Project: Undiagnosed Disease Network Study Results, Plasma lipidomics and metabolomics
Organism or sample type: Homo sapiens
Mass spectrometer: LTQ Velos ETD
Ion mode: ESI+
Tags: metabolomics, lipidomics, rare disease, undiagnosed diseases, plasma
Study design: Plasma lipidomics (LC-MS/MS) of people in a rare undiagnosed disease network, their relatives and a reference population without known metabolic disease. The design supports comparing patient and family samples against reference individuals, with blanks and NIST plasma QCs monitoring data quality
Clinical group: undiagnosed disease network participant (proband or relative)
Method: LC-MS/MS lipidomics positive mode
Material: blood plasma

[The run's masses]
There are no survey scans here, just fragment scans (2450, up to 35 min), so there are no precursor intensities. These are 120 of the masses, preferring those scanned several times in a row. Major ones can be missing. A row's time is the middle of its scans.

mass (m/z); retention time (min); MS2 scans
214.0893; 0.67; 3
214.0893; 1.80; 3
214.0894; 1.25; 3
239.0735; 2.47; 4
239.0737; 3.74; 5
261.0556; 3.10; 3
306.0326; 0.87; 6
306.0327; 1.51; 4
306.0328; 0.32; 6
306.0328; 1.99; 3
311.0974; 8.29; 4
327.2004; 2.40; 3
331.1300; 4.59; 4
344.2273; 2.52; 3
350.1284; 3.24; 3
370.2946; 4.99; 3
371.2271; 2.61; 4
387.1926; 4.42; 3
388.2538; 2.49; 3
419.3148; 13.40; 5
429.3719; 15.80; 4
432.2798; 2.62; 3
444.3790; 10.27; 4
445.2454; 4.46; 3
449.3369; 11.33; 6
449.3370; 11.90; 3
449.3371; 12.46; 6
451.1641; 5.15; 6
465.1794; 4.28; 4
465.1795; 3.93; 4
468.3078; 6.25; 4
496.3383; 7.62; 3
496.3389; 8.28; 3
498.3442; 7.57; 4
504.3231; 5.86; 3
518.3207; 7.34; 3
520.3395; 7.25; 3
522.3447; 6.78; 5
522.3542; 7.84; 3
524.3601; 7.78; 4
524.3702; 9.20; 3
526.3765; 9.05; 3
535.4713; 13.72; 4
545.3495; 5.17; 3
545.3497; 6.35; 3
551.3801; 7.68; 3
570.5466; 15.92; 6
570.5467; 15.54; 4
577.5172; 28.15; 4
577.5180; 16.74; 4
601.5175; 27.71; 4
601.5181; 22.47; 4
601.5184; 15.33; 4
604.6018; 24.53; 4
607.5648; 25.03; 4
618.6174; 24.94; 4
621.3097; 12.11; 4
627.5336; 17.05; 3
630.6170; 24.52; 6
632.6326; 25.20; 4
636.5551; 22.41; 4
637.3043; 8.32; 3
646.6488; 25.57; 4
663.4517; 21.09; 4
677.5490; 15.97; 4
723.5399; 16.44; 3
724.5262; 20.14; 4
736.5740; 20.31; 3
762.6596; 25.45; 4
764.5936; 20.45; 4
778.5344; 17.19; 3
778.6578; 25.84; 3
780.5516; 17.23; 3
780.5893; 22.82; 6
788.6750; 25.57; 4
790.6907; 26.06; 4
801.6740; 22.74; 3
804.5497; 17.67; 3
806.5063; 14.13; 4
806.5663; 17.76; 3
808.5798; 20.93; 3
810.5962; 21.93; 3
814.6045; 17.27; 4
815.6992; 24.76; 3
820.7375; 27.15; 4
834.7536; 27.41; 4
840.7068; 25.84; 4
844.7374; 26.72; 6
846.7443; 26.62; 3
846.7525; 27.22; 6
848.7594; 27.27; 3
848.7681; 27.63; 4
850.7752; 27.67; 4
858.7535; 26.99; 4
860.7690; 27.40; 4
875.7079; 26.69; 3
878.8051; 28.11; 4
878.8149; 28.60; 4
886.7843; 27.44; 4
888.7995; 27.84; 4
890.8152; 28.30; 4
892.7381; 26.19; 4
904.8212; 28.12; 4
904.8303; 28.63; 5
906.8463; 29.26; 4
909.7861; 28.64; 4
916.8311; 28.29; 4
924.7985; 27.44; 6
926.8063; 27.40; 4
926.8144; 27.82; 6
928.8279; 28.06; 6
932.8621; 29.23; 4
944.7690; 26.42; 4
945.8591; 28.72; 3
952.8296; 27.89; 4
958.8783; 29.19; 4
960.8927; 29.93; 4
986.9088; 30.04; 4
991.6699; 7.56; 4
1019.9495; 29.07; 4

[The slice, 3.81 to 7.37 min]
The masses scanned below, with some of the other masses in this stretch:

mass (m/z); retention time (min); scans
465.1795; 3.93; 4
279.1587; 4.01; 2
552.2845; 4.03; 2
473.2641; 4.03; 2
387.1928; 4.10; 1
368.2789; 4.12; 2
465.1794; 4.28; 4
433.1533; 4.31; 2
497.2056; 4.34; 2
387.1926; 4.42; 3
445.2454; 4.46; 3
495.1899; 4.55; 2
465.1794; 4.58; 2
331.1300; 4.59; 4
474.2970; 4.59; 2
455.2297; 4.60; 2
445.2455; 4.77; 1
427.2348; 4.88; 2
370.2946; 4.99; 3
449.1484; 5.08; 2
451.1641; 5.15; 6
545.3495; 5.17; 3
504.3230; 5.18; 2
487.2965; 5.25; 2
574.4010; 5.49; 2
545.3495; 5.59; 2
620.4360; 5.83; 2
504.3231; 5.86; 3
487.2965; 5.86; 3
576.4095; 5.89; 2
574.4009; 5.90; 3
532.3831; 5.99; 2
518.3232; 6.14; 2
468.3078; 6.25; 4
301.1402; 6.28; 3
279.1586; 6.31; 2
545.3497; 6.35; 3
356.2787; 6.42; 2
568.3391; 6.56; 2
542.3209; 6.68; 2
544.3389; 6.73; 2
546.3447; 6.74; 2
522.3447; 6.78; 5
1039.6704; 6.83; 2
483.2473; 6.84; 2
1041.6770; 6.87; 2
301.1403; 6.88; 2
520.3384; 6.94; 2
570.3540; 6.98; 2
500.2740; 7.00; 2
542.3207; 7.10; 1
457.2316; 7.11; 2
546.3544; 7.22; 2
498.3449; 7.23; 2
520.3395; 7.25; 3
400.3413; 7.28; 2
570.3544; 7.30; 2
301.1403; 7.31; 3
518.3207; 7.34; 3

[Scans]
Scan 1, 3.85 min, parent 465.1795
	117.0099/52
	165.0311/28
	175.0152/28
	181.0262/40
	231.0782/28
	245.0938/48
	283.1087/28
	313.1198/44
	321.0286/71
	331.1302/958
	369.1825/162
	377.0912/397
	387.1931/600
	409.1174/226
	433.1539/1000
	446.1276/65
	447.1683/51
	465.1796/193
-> Mass differences fit CH4O to 433.1539, C4H8 to 409.1174. Formula candidates: C20H35O8P2+, score 0.59. The first would be C20H34O8P2 as [M+H]+. Under C20H35O8P2+: assigned product ions: 447.1683 C20H33O7P2+, 433.1539 C19H31O7P2+, 409.1174 C16H27O8P2+, 377.0912 C15H23O7P2+, 369.1825 C19H30O5P+, 321.0286 C11H15O7P2+, 313.1198 C15H22O5P+, 245.0938 C11H18O4P+. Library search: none.

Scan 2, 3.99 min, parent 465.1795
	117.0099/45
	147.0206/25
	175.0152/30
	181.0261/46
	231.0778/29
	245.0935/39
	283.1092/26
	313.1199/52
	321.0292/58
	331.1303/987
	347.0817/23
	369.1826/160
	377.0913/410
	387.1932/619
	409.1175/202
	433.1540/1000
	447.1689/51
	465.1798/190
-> Mass differences fit CH4O to 433.1540, C4H8 to 409.1175. Formula candidates: C20H35O8P2+, score 0.65. The first would be C20H34O8P2 as [M+H]+. Under C20H35O8P2+: peaks explained: 447.1689 C20H33O7P2+, 433.1540 C19H31O7P2+, 409.1175 C16H27O8P2+, 377.0913 C15H23O7P2+, 369.1826 C19H30O5P+, 321.0292 C11H15O7P2+, 313.1199 C15H22O5P+, 181.0261 C5H10O5P+. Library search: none.

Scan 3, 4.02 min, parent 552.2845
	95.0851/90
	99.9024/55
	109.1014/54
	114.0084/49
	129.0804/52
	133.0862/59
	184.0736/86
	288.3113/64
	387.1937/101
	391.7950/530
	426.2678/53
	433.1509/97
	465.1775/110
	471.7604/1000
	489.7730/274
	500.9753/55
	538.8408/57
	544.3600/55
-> Fragments with one fitting formula: 133.0862 C6H13O3+, 109.1014 C8H13+, 95.0851 C7H11+. No formula scored well. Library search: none.

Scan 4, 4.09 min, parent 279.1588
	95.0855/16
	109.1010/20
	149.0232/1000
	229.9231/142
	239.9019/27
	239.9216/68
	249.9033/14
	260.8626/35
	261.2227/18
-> C16H23O4+; most likely C16H22O4 as [M+H]+. No structure assigned. Class: Benzene and substituted derivatives.
Peak formulas, by exact mass: 149.0232 C8H5O3+ (C8H18O lost)

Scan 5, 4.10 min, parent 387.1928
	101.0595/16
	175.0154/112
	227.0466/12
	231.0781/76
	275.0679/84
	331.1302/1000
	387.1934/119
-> Mass differences fit C4H8 to 331.1302. Formula candidates: C19H32O6P+, score 0.22. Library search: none.

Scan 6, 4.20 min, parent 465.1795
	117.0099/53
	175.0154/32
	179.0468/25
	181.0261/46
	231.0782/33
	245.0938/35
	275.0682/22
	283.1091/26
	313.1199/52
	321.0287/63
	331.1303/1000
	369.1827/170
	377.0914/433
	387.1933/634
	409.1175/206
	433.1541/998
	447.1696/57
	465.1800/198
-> Mass differences fit CH4O to 433.1541, C4H8 to 409.1175. Formula candidates: C20H35O8P2+, score 0.67. The first would be C20H34O8P2 as [M+H]+. Under C20H35O8P2+: fragments: 447.1696 C20H33O7P2+, 433.1541 C19H31O7P2+, 409.1175 C16H27O8P2+, 377.0914 C15H23O7P2+, 369.1827 C19H30O5P+, 321.0287 C11H15O7P2+, 313.1199 C15H22O5P+, 181.0261 C5H10O5P+. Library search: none.

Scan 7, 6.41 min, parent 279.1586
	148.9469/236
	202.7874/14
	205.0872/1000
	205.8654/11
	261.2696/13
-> Composition C16H23O4+; not identified further. This scan alone may not settle the call.

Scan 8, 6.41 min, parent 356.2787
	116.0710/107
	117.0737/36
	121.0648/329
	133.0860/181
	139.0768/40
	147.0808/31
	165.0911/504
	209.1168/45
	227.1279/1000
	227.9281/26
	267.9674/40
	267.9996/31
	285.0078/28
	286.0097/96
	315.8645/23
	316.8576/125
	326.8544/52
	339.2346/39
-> [M+NH4]+ of C20H34O4; best candidate, uncertain: CC(C)(C)CC(C)(C)c1ccc(OCCOCCOCCO)cc1. Class: Benzene and substituted derivatives.
Peak formulas, by exact mass: 121.0648 C8H9O+; 165.0911 C10H13O2+; 227.1279 C12H19O4+ (C8H19N lost)
Possible structures for C20H34O4 [M+NH4]+ (probability): CC(C)(C)CC(C)(C)c1ccc(OCCOCCOCCO)cc1 (0.63); CCCCCC(C)(C)c1ccc(OCCOCCOCCO)cc1 (0.06); something else (0.31)

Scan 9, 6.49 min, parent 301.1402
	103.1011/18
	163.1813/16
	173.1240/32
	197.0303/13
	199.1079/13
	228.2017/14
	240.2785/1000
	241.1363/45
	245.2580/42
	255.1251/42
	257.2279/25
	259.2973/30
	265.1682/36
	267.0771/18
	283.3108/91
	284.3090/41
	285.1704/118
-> Composition C16H22NaO4+; not identified further. This ion alone may not settle the call. Some main peaks are unassigned, so the spectrum may be mixed.

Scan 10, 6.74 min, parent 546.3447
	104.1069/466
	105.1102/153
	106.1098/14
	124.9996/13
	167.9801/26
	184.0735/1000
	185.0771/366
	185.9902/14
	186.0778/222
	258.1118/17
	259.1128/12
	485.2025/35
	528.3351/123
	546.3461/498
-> Mass differences fit H2O to 528.3351. Fragments with one fitting formula: 104.1069 C5H14NO+. No formula scored well. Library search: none.

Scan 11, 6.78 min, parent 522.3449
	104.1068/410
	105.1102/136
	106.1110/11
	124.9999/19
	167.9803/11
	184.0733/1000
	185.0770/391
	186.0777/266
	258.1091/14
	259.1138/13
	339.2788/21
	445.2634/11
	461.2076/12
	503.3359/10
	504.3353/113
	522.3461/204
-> Tentatively the lipid LPC 18:2 (C26H50NO7P, [M+H]+). What was isolated is the M+2 isotope of that ion.

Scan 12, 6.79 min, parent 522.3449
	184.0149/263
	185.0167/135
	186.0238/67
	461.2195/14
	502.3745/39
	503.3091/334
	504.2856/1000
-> Tentative composition C26H51NO7P+. What was isolated is the M+2 isotope of that ion.

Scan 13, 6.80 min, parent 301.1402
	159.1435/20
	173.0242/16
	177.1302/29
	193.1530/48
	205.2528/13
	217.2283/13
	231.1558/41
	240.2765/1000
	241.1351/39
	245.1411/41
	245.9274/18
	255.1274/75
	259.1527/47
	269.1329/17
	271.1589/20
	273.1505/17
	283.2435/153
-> Tentative composition C16H22NaO4+. This scan alone may not settle the call. Some main peaks are unassigned, so the spectrum may be mixed.

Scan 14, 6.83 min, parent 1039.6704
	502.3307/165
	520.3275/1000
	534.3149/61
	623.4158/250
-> Tentative composition C52H101N2O14P2+. This scan alone may not settle the call. Some main peaks are unassigned, so the spectrum may be mixed.

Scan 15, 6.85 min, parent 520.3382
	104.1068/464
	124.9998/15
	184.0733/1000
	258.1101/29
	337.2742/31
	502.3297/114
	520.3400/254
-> Lipid: LPC 18:2 (C26H50NO7P, [M+H]+). Double-bond position and branching are not determined.
Peak formulas, by exact mass: 104.1068 C5H14NO+; 184.0733 C5H15NO4P+; 502.3297 C26H49NO6P+ (H2O lost); 520.3400 C26H51NO7P+ (precursor)

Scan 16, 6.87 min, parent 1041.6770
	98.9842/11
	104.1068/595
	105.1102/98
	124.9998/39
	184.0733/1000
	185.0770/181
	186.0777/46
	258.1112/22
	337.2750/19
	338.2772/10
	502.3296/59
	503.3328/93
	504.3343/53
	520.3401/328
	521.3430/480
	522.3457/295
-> Tentative composition C52H101N2O14P2+. What was isolated is the M+2 isotope of that ion.

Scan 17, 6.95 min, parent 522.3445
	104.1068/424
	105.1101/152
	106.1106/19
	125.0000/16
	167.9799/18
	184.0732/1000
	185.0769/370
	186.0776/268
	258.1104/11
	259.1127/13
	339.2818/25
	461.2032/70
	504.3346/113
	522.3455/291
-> Tentative composition C26H51NO7P+. What was isolated is the M+2 isotope of that ion.

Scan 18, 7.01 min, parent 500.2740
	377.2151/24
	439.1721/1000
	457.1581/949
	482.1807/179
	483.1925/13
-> Composition C23H44NNaO7P+; not identified further. This scan alone may not settle the call. Some main peaks are unassigned, so the spectrum may be mixed.

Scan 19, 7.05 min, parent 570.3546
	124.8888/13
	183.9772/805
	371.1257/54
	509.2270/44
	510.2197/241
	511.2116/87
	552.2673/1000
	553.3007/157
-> Tentative composition C30H53NO7P+. This scan alone may not settle the call. Some main peaks are unassigned, so the spectrum may be mixed.

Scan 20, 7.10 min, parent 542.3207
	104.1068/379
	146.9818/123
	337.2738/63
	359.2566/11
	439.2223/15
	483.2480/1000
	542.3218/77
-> C26H50NNaO7P+; most likely C26H50NO7P as [M+Na]+. No structure assigned. Class: Glycerophospholipids.
Peak formulas, by exact mass: 104.1068 C5H14NO+; 146.9818 C2H5NaO4P+; 337.2738 C21H37O3+; 483.2480 C23H41NaO7P+ (C3H9N lost); 542.3218 C26H50NNaO7P+ (precursor)

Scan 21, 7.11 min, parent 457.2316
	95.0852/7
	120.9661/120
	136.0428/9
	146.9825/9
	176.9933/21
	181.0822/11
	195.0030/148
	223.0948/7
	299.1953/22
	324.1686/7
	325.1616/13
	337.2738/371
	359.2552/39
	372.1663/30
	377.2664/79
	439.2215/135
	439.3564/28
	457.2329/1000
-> Composition C21H39NaO7P+; not identified further.

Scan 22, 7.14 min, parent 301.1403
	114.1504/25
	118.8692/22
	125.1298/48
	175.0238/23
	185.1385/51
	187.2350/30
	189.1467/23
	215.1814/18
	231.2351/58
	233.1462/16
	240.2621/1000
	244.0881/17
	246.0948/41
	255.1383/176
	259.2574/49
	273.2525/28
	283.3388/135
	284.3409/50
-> Composition C16H22NaO4+; not identified further. This ion alone may not settle the call. Some main peaks are unassigned, so the spectrum may be mixed.

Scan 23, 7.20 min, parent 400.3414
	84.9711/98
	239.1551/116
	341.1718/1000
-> Composition C23H46NO4+; not identified further. Some main peaks are unassigned, so the spectrum may be mixed.

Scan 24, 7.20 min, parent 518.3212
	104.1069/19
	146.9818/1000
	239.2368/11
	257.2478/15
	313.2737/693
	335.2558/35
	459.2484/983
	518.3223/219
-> Tentatively the lipid LPC 16:0 (C24H50NO7P, [M+Na]+).
Peak formulas, by exact mass: 146.9818 C2H5NaO4P+; 313.2737 C19H37O3+; 459.2484 C21H41NaO7P+ (C3H9N lost); 518.3223 C24H50NNaO7P+ (precursor)

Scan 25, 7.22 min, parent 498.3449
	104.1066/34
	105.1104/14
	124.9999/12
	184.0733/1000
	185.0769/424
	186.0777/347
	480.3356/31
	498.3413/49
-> Tentative composition C24H51NO7P+. What was isolated is the M+2 isotope of that ion.

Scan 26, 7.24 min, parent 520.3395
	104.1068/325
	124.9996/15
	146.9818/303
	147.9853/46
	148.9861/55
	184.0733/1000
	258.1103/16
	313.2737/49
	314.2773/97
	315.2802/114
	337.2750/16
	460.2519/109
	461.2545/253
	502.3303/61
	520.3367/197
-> Tentatively the lipid LPC 18:2 (C26H50NO7P, [M+H]+).
Peak formulas, by exact mass: 104.1068 C5H14NO+; 184.0733 C5H15NO4P+; 313.2737 C19H37O3+; 502.3303 C26H49NO6P+ (H2O lost); 520.3367 C26H51NO7P+ (precursor)

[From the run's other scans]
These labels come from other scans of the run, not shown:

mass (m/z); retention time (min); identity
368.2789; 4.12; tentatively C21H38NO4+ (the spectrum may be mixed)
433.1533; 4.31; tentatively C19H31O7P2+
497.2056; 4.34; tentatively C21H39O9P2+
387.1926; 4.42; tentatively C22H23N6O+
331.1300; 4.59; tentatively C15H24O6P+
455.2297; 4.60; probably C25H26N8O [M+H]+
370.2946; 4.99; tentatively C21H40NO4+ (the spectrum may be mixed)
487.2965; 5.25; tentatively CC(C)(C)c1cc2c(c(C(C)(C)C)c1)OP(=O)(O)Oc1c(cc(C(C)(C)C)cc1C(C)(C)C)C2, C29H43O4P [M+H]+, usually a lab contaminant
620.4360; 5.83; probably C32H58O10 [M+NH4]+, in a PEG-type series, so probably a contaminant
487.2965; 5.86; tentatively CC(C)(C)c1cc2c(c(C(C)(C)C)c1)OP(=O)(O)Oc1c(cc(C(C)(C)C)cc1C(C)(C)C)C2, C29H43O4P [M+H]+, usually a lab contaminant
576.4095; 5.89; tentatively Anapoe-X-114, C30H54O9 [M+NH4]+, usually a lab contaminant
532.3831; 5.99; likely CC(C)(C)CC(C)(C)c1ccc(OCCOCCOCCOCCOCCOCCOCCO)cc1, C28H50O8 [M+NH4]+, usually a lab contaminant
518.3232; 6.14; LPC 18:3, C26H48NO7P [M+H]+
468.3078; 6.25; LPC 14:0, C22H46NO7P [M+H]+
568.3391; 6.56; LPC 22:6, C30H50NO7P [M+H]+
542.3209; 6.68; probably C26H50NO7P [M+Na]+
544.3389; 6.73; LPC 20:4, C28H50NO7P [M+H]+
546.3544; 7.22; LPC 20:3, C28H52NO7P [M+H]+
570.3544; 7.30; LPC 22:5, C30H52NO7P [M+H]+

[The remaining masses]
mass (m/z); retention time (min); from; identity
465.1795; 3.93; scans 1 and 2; not assigned
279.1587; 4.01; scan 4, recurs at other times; probably C16H22O4 [M+H]+ (perhaps background, or a peak's tail)
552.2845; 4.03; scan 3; not assigned
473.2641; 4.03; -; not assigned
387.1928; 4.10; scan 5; not assigned
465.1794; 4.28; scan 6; not assigned
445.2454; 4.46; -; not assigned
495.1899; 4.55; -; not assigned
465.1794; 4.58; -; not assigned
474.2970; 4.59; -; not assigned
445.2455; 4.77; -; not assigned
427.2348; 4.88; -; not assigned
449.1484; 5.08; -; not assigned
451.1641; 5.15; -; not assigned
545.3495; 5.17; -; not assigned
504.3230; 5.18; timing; probably [M+NH4]+ of the molecule that gives 487.2965 (C29H43O4P), usually a lab contaminant
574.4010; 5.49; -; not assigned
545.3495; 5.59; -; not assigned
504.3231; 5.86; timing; probably [M+NH4]+ of the molecule that gives 487.2965 (C29H43O4P), usually a lab contaminant
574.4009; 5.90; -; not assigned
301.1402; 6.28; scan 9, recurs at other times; probably C16H22NaO4+ (the spectrum may be mixed) (perhaps background, or a peak's tail)
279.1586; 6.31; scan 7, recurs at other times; probably C16H23O4+ (perhaps background, or a peak's tail)
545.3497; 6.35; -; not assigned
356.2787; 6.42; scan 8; tentatively CC(C)(C)CC(C)(C)c1ccc(OCCOCCOCCO)cc1, C20H34O4 [M+NH4]+, usually a lab contaminant
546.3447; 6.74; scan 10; not assigned
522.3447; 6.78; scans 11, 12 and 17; perhaps an isotope peak of C26H51NO7P+
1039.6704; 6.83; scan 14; tentatively C52H101N2O14P2+ (the spectrum may be mixed)
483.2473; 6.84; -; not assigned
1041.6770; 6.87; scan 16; perhaps an isotope peak of C52H101N2O14P2+
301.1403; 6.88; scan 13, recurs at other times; tentatively C16H22NaO4+ (the spectrum may be mixed) (perhaps background, or a peak's tail)
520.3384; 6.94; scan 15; LPC 18:2, C26H50NO7P [M+H]+
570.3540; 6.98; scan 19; tentatively C30H53NO7P+ (the spectrum may be mixed)
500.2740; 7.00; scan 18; probably C23H44NNaO7P+ (the spectrum may be mixed)
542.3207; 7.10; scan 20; probably C26H50NO7P [M+Na]+
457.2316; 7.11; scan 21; probably C21H39NaO7P+
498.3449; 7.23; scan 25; perhaps an isotope peak of C24H51NO7P+
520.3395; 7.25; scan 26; tentatively LPC 18:2, C26H50NO7P [M+H]+
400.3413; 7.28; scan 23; probably C23H46NO4+ (the spectrum may be mixed)
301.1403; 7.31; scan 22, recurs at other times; probably C16H22NaO4+ (the spectrum may be mixed) (perhaps background, or a peak's tail)
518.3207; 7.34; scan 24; tentatively LPC 16:0, C24H50NO7P [M+Na]+

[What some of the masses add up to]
- At 5.25 min, 2 masses probably come from one molecule, tentatively CC(C)(C)c1cc2c(c(C(C)(C)C)c1)OP(=O)(O)Oc1c(cc(C(C)(C)C)cc1C(C)(C)C)C2 (C29H43O4P), usually a lab contaminant: 487.2965 [M+H]+ and 504.3230 [M+NH4]+.
- At 5.86 min, 2 masses probably come from one molecule, tentatively CC(C)(C)c1cc2c(c(C(C)(C)C)c1)OP(=O)(O)Oc1c(cc(C(C)(C)C)cc1C(C)(C)C)C2 (C29H43O4P), usually a lab contaminant: 487.2965 [M+H]+ and 504.3231 [M+NH4]+.